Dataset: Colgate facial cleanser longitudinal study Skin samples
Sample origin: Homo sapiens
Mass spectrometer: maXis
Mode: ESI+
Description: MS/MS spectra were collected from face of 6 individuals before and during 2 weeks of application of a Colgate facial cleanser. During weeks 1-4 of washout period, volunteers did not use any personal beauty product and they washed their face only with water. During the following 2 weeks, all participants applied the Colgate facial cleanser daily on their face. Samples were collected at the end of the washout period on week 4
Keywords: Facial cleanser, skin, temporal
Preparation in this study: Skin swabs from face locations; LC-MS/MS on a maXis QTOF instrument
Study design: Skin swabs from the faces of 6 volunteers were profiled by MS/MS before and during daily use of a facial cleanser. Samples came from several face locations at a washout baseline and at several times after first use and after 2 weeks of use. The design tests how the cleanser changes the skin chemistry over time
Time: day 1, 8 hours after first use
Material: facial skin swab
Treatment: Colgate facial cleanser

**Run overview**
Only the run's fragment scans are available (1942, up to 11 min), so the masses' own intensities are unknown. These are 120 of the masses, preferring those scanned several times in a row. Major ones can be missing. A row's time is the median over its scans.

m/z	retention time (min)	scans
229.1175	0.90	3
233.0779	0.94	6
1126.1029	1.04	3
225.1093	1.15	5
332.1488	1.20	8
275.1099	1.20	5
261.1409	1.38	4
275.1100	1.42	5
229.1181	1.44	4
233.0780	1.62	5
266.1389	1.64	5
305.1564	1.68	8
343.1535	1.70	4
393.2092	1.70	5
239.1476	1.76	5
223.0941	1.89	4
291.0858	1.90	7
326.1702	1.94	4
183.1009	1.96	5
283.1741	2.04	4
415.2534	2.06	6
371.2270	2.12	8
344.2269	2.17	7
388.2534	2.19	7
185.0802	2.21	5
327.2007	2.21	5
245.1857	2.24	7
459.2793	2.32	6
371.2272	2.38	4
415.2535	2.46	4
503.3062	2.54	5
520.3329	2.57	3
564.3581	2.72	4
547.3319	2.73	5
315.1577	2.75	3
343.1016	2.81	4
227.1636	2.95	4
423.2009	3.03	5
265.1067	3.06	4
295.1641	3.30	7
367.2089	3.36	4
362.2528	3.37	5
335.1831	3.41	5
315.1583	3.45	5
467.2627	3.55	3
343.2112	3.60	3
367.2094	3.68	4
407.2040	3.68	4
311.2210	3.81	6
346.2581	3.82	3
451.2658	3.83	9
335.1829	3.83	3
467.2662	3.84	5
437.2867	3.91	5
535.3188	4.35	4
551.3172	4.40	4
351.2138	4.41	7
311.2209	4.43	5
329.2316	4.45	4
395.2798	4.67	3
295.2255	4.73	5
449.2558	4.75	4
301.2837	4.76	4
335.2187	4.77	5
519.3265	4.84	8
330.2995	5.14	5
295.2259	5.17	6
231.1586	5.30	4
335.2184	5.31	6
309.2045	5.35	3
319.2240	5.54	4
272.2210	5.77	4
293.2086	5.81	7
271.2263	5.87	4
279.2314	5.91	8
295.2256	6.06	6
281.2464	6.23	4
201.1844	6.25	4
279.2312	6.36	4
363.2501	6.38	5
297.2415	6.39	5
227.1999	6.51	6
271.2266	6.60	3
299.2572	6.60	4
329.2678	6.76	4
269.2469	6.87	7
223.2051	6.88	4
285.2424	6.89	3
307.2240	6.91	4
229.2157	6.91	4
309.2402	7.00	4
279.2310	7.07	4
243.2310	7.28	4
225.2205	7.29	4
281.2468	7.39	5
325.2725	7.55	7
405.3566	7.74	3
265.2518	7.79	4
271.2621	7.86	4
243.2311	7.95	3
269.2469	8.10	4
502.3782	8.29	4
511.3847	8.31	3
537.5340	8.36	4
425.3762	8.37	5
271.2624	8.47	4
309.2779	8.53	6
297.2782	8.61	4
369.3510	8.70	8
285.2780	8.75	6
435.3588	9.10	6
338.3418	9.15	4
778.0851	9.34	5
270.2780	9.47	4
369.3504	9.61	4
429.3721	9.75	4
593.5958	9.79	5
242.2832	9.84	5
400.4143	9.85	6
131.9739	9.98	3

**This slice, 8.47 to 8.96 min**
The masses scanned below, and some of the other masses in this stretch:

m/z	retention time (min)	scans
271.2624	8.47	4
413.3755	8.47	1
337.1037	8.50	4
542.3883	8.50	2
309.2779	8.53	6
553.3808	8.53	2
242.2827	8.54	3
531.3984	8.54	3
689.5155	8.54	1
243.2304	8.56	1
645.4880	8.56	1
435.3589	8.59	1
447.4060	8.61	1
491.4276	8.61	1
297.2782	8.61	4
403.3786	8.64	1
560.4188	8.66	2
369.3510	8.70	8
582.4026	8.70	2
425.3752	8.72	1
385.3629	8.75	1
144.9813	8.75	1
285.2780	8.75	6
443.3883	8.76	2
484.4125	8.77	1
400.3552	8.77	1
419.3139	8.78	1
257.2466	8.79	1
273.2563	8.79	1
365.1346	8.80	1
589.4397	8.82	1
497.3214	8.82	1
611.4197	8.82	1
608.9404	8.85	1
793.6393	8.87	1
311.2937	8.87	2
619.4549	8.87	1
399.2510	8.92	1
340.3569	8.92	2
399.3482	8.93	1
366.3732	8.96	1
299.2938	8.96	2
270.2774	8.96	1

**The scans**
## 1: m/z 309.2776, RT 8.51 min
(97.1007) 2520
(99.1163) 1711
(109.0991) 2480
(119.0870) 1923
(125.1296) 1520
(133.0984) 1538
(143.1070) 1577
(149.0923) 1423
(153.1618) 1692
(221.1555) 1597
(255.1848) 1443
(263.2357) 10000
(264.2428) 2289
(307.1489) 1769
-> Probably FA 18:2 ethyl ester, C20H36O2, as [M+H]+.

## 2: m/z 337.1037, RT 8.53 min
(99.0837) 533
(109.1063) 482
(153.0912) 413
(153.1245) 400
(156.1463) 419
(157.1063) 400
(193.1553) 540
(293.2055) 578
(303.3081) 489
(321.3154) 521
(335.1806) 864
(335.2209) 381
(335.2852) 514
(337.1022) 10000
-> Tentative composition C18H18NaO5+. This scan alone may not settle the call.

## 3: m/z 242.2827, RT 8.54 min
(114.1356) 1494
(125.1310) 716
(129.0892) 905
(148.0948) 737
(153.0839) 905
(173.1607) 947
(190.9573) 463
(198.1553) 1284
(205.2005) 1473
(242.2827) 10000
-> The ion is C16H36N+. This scan alone may not settle the call.

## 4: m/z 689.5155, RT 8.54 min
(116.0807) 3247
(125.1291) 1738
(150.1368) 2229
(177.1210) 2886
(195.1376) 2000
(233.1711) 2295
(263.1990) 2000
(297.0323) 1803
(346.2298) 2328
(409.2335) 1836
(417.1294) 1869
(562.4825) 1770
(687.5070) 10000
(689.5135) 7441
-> Tentative composition C36H74NaO10+. Another ion of the same compound would help confirm this.

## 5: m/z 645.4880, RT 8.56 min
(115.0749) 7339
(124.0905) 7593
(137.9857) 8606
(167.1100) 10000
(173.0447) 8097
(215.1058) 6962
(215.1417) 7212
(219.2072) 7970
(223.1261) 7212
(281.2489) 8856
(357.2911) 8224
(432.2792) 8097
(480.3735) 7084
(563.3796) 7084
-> Tentative composition C34H70NaO9+. Another ion of the same compound would help confirm this.

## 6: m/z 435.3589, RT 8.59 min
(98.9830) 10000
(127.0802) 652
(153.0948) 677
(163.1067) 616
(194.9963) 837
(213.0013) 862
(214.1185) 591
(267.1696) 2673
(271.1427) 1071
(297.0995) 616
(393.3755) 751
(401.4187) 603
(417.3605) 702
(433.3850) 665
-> The ion is C24H52O4P+. Class: Organic phosphoric acids and derivatives.
Peaks: 98.9830: H4O4P+; 267.1696: C12H28O4P+ (C12H24 lost)
Chance of each structure for C24H51O4P [M+H]+: Tris(2-ethylhexyl)phosphate, CCCCC(CC)COP(=O)(OCC(CC)CCCC)OCC(CC)CCCC 0.25; didodecyl hydrogen phosphate, CCCCCCCCCCCCOP(=O)(O)OCCCCCCCCCCCC 0.07; trioctyl phosphate, CCCCCCCCOP(=O)(OCCCCCCCC)OCCCCCCCC 0.05; tetracosyl dihydrogen phosphate, CCCCCCCCCCCCCCCCCCCCCCCCOP(=O)(O)O 0.03; not listed 0.60

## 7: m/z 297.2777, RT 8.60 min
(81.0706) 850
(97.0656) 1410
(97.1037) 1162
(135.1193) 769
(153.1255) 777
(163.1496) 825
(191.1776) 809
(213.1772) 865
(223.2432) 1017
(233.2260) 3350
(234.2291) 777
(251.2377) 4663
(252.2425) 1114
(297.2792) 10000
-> The ion is C19H37O2+. This scan alone may not settle the call.

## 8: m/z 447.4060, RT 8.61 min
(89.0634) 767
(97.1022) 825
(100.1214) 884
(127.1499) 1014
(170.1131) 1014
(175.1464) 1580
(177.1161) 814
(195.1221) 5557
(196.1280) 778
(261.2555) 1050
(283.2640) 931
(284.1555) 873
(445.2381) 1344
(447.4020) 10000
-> Tentative composition C26H55O5+. This scan alone may not settle the call.

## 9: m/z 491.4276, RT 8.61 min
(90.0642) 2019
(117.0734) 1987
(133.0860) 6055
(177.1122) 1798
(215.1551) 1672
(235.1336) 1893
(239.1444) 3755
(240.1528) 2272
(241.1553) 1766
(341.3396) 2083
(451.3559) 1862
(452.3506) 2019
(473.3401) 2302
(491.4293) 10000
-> The ion is C28H59O6+. This scan alone may not settle the call. Some main peaks are unassigned, so the spectrum may be mixed.

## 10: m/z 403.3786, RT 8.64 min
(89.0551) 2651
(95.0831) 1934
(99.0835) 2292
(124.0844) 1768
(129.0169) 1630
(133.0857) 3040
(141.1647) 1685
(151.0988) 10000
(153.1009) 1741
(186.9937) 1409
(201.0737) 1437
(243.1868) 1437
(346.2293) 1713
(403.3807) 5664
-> Tentative composition C24H51O4+. Some main peaks are unassigned, so the spectrum may be mixed.

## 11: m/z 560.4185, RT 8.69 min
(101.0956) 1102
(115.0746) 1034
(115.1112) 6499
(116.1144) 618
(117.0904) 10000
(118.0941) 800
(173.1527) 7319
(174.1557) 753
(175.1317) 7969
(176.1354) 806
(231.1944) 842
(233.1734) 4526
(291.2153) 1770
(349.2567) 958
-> Candidate ion formulas, none certain: C30H58NO8+ 0.10. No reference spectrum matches.

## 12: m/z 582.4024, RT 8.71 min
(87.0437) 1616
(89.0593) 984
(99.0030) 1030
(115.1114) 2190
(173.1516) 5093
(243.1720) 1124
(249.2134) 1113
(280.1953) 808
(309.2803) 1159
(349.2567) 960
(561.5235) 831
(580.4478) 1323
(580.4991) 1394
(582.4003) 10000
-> Small ions: 89.0593 C4H9O2+, 87.0437 C4H7O2+. Often a marker: 89.0593 (polyethylene glycol unit); isomers are possible. No formula scored well. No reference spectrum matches.

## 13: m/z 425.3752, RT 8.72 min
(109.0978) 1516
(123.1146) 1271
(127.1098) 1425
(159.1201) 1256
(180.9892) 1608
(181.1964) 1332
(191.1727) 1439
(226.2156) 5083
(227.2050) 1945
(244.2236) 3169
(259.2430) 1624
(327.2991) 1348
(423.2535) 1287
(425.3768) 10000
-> The ion is C30H49O+. This scan alone may not settle the call. Some main peaks are unassigned, so the spectrum may be mixed.

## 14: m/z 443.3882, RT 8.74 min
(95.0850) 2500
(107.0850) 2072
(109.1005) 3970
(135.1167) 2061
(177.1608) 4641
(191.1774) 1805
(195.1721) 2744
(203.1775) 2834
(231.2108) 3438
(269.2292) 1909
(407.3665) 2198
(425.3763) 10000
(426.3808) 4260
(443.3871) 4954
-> Ion C30H51O2+, likely [M+H]+ of C30H50O2; structure open.
Peaks: 95.0850: C7H11+; 107.0850: C8H11+; 109.1005: C8H13+; 135.1167: C10H15+; 203.1775: C15H23+; 231.2108: C17H27+; 407.3665: C30H47+ (2 H2O lost); 425.3763: C30H49O+ (H2O lost); 443.3871: C30H51O2+ precursor

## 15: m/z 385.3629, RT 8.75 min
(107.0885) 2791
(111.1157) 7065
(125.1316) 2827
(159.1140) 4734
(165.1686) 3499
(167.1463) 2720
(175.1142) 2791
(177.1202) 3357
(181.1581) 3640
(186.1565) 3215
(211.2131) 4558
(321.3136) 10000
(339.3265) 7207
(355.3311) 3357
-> Small ions: 125.1316 C9H17+, 111.1157 C8H15+. No formula scored well. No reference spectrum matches.

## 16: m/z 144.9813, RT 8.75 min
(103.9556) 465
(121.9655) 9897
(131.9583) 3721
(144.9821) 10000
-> Reads as inorganic or metal-containing ion.

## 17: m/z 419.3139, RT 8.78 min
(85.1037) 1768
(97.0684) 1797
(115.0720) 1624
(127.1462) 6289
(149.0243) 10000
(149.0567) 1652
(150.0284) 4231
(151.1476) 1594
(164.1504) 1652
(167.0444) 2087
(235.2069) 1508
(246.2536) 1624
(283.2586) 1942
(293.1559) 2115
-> Ion C26H43O4+, likely [M+H]+ of C26H42O4; structure open. Some main peaks are unassigned, so the spectrum may be mixed.

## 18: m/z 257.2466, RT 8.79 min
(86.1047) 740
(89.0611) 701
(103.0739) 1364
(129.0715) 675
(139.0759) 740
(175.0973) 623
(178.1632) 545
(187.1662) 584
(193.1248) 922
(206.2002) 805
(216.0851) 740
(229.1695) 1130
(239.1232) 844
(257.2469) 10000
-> Tentative composition C16H33O2+. Possibly formed in the source.

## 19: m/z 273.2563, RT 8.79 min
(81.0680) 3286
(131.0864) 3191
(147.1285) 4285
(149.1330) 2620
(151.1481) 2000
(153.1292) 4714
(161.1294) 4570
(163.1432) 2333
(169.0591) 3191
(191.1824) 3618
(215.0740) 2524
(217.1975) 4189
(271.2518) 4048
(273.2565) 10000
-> The ion is C20H33+. This scan alone may not settle the call. Some main peaks are unassigned, so the spectrum may be mixed.

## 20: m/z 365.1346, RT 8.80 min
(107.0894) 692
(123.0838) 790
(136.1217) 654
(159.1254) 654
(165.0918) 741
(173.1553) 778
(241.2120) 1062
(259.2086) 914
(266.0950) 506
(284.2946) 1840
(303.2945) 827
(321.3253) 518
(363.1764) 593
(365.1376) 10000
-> Tentative composition C20H22NaO5+. Another ion of the same compound would help confirm this.

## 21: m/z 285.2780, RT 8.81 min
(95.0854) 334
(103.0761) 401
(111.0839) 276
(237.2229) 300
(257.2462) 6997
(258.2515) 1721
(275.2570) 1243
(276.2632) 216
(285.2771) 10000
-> Likely ethyl hexadecanoate, CCCCCCCCCCCCCCCC(=O)OCC or a close isomer (C18H36O2, [M+H]+). Class: Fatty Acyls.
Peaks: 95.0854: C7H11+; 103.0761: C5H11O2+ (C13H26 lost); 257.2462: C16H33O2+ (C2H4 lost); 285.2771: C18H37O2+ precursor

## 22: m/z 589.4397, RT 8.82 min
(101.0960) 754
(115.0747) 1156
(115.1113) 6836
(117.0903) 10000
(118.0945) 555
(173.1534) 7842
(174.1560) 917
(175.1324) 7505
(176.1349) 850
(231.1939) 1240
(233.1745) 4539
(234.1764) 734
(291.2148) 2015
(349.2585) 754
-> Candidate ion formulas, none certain: C31H61N2O8+ 0.20. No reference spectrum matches.

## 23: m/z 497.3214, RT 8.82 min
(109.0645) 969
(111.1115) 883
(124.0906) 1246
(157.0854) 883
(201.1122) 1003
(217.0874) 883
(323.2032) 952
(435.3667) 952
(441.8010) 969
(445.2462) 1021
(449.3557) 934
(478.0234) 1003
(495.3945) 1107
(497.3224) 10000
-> Tentative composition C31H45O5+. This scan alone may not settle the call.

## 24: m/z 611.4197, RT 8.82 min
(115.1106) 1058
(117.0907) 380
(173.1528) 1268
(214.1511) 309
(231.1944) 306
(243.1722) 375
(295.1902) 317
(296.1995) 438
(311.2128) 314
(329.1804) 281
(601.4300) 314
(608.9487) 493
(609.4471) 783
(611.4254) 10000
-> No formula scored well. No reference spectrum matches.

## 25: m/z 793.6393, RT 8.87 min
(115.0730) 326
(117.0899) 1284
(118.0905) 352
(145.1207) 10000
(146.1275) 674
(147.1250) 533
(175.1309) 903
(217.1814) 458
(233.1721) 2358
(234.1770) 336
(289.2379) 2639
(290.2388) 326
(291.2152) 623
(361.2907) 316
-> Tentative composition C44H89O11+.
Peaks: 117.0899: C6H13O2+; 145.1207: C8H17O2+; 289.2379: C16H33O4+; 291.2152: C15H31O5+

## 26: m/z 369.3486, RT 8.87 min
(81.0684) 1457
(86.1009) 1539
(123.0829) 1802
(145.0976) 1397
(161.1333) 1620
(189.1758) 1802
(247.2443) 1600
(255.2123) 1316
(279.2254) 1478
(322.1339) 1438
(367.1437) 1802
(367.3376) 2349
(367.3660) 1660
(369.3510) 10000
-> Tentative composition C27H45+. This scan alone may not settle the call.

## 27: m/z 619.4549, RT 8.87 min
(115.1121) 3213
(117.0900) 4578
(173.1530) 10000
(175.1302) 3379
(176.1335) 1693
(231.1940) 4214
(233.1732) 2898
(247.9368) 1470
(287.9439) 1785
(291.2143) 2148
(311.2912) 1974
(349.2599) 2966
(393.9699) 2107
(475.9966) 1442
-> Tentative composition C37H63O7+.
Peaks: 115.1121: C7H15O+; 117.0900: C6H13O2+; 173.1530: C10H21O2+; 231.1940: C13H27O3+; 233.1732: C12H25O4+; 291.2143: C15H31O5+; 349.2599: C18H37O6+

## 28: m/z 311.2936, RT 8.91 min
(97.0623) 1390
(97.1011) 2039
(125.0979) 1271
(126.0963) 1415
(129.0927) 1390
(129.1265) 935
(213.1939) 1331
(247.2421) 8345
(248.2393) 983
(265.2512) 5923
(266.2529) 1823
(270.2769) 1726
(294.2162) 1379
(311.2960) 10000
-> Ion C20H39O2+, likely [M+H]+ of C20H38O2; structure open.

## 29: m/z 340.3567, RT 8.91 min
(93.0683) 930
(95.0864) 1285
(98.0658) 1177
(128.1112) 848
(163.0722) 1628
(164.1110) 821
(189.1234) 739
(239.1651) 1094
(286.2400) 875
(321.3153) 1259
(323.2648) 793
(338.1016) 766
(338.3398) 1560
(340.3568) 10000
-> Tentative composition C22H46NO+. This scan alone may not settle the call.

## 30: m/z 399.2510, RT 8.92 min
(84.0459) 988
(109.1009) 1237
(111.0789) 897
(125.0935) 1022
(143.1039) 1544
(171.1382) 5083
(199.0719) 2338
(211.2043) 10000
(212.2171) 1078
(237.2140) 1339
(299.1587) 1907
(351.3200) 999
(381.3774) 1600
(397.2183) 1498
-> [M+H]+ of C18H39O7P; best candidate, uncertain: Tri(butoxyethyl)phosphate, CCCCOCCOP(=O)(OCCOCCCC)OCCOCCCC. Class: Organic phosphoric acids and derivatives.
Peaks: 109.1009: C8H13+; 111.0789: C7H11O+; 171.1382: C10H19O2+; 199.0719: C6H16O5P+; 211.2043: C14H27O+; 299.1587: C12H28O6P+ (C6H12O lost)
Chance of each structure for C18H39O7P [M+H]+: Tri(butoxyethyl)phosphate, CCCCOCCOP(=O)(OCCOCCCC)OCCOCCCC 0.63; tris[1-(2-methylpropoxy)ethyl] phosphate, CC(C)COC(C)OP(=O)(OC(C)OCC(C)C)OC(C)OCC(C)C 0.04; not listed 0.33

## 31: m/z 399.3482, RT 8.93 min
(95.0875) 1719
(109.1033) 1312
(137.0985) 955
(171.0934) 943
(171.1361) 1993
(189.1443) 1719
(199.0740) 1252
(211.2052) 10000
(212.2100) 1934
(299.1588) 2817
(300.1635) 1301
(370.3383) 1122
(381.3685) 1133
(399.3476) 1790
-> Tentative composition C24H47O4+.

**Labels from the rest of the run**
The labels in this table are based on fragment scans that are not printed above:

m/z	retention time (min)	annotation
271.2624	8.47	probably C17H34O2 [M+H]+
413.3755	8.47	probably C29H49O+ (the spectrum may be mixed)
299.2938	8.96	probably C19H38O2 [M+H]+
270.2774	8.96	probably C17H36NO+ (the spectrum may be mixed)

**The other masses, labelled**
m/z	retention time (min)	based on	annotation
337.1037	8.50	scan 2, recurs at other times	tentatively C18H18NaO5+ (perhaps background, or a peak's tail)
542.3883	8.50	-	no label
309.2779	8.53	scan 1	likely FA 18:2 ethyl ester, C20H36O2 [M+H]+
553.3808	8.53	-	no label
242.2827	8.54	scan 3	probably C16H36N+
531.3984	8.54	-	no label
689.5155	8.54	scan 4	tentatively C36H74NaO10+
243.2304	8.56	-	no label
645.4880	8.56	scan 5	tentatively C34H70NaO9+
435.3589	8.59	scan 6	C24H52O4P+
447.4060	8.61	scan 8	tentatively C26H55O5+
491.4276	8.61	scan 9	probably C28H59O6+ (the spectrum may be mixed)
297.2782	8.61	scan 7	probably C19H37O2+
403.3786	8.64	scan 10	tentatively C24H51O4+ (the spectrum may be mixed)
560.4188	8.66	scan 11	no label
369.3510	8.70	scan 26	tentatively C27H45+
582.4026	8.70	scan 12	no label
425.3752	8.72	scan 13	probably C30H49O+ (the spectrum may be mixed)
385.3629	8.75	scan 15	no label
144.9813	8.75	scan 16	probably an inorganic or metal-containing ion
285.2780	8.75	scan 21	likely ethyl hexadecanoate or an isomer, C18H36O2 [M+H]+
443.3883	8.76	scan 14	probably C30H50O2 [M+H]+
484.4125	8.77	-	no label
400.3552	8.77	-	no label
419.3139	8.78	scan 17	probably C26H42O4 [M+H]+ (the spectrum may be mixed)
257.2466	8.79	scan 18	tentatively C16H33O2+
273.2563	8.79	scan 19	probably C20H33+ (the spectrum may be mixed)
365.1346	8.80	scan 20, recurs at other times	tentatively C20H22NaO5+ (perhaps background, or a peak's tail)
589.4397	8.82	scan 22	no label
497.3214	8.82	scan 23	tentatively C31H45O5+
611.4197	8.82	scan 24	no label
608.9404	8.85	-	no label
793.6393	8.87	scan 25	tentatively C44H89O11+
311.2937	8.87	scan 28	probably C20H38O2 [M+H]+
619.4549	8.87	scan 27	tentatively C37H63O7+
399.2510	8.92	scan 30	tentatively Tri(butoxyethyl)phosphate, C18H39O7P [M+H]+, usually a lab contaminant
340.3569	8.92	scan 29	tentatively C22H46NO+
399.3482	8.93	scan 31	tentatively C24H47O4+
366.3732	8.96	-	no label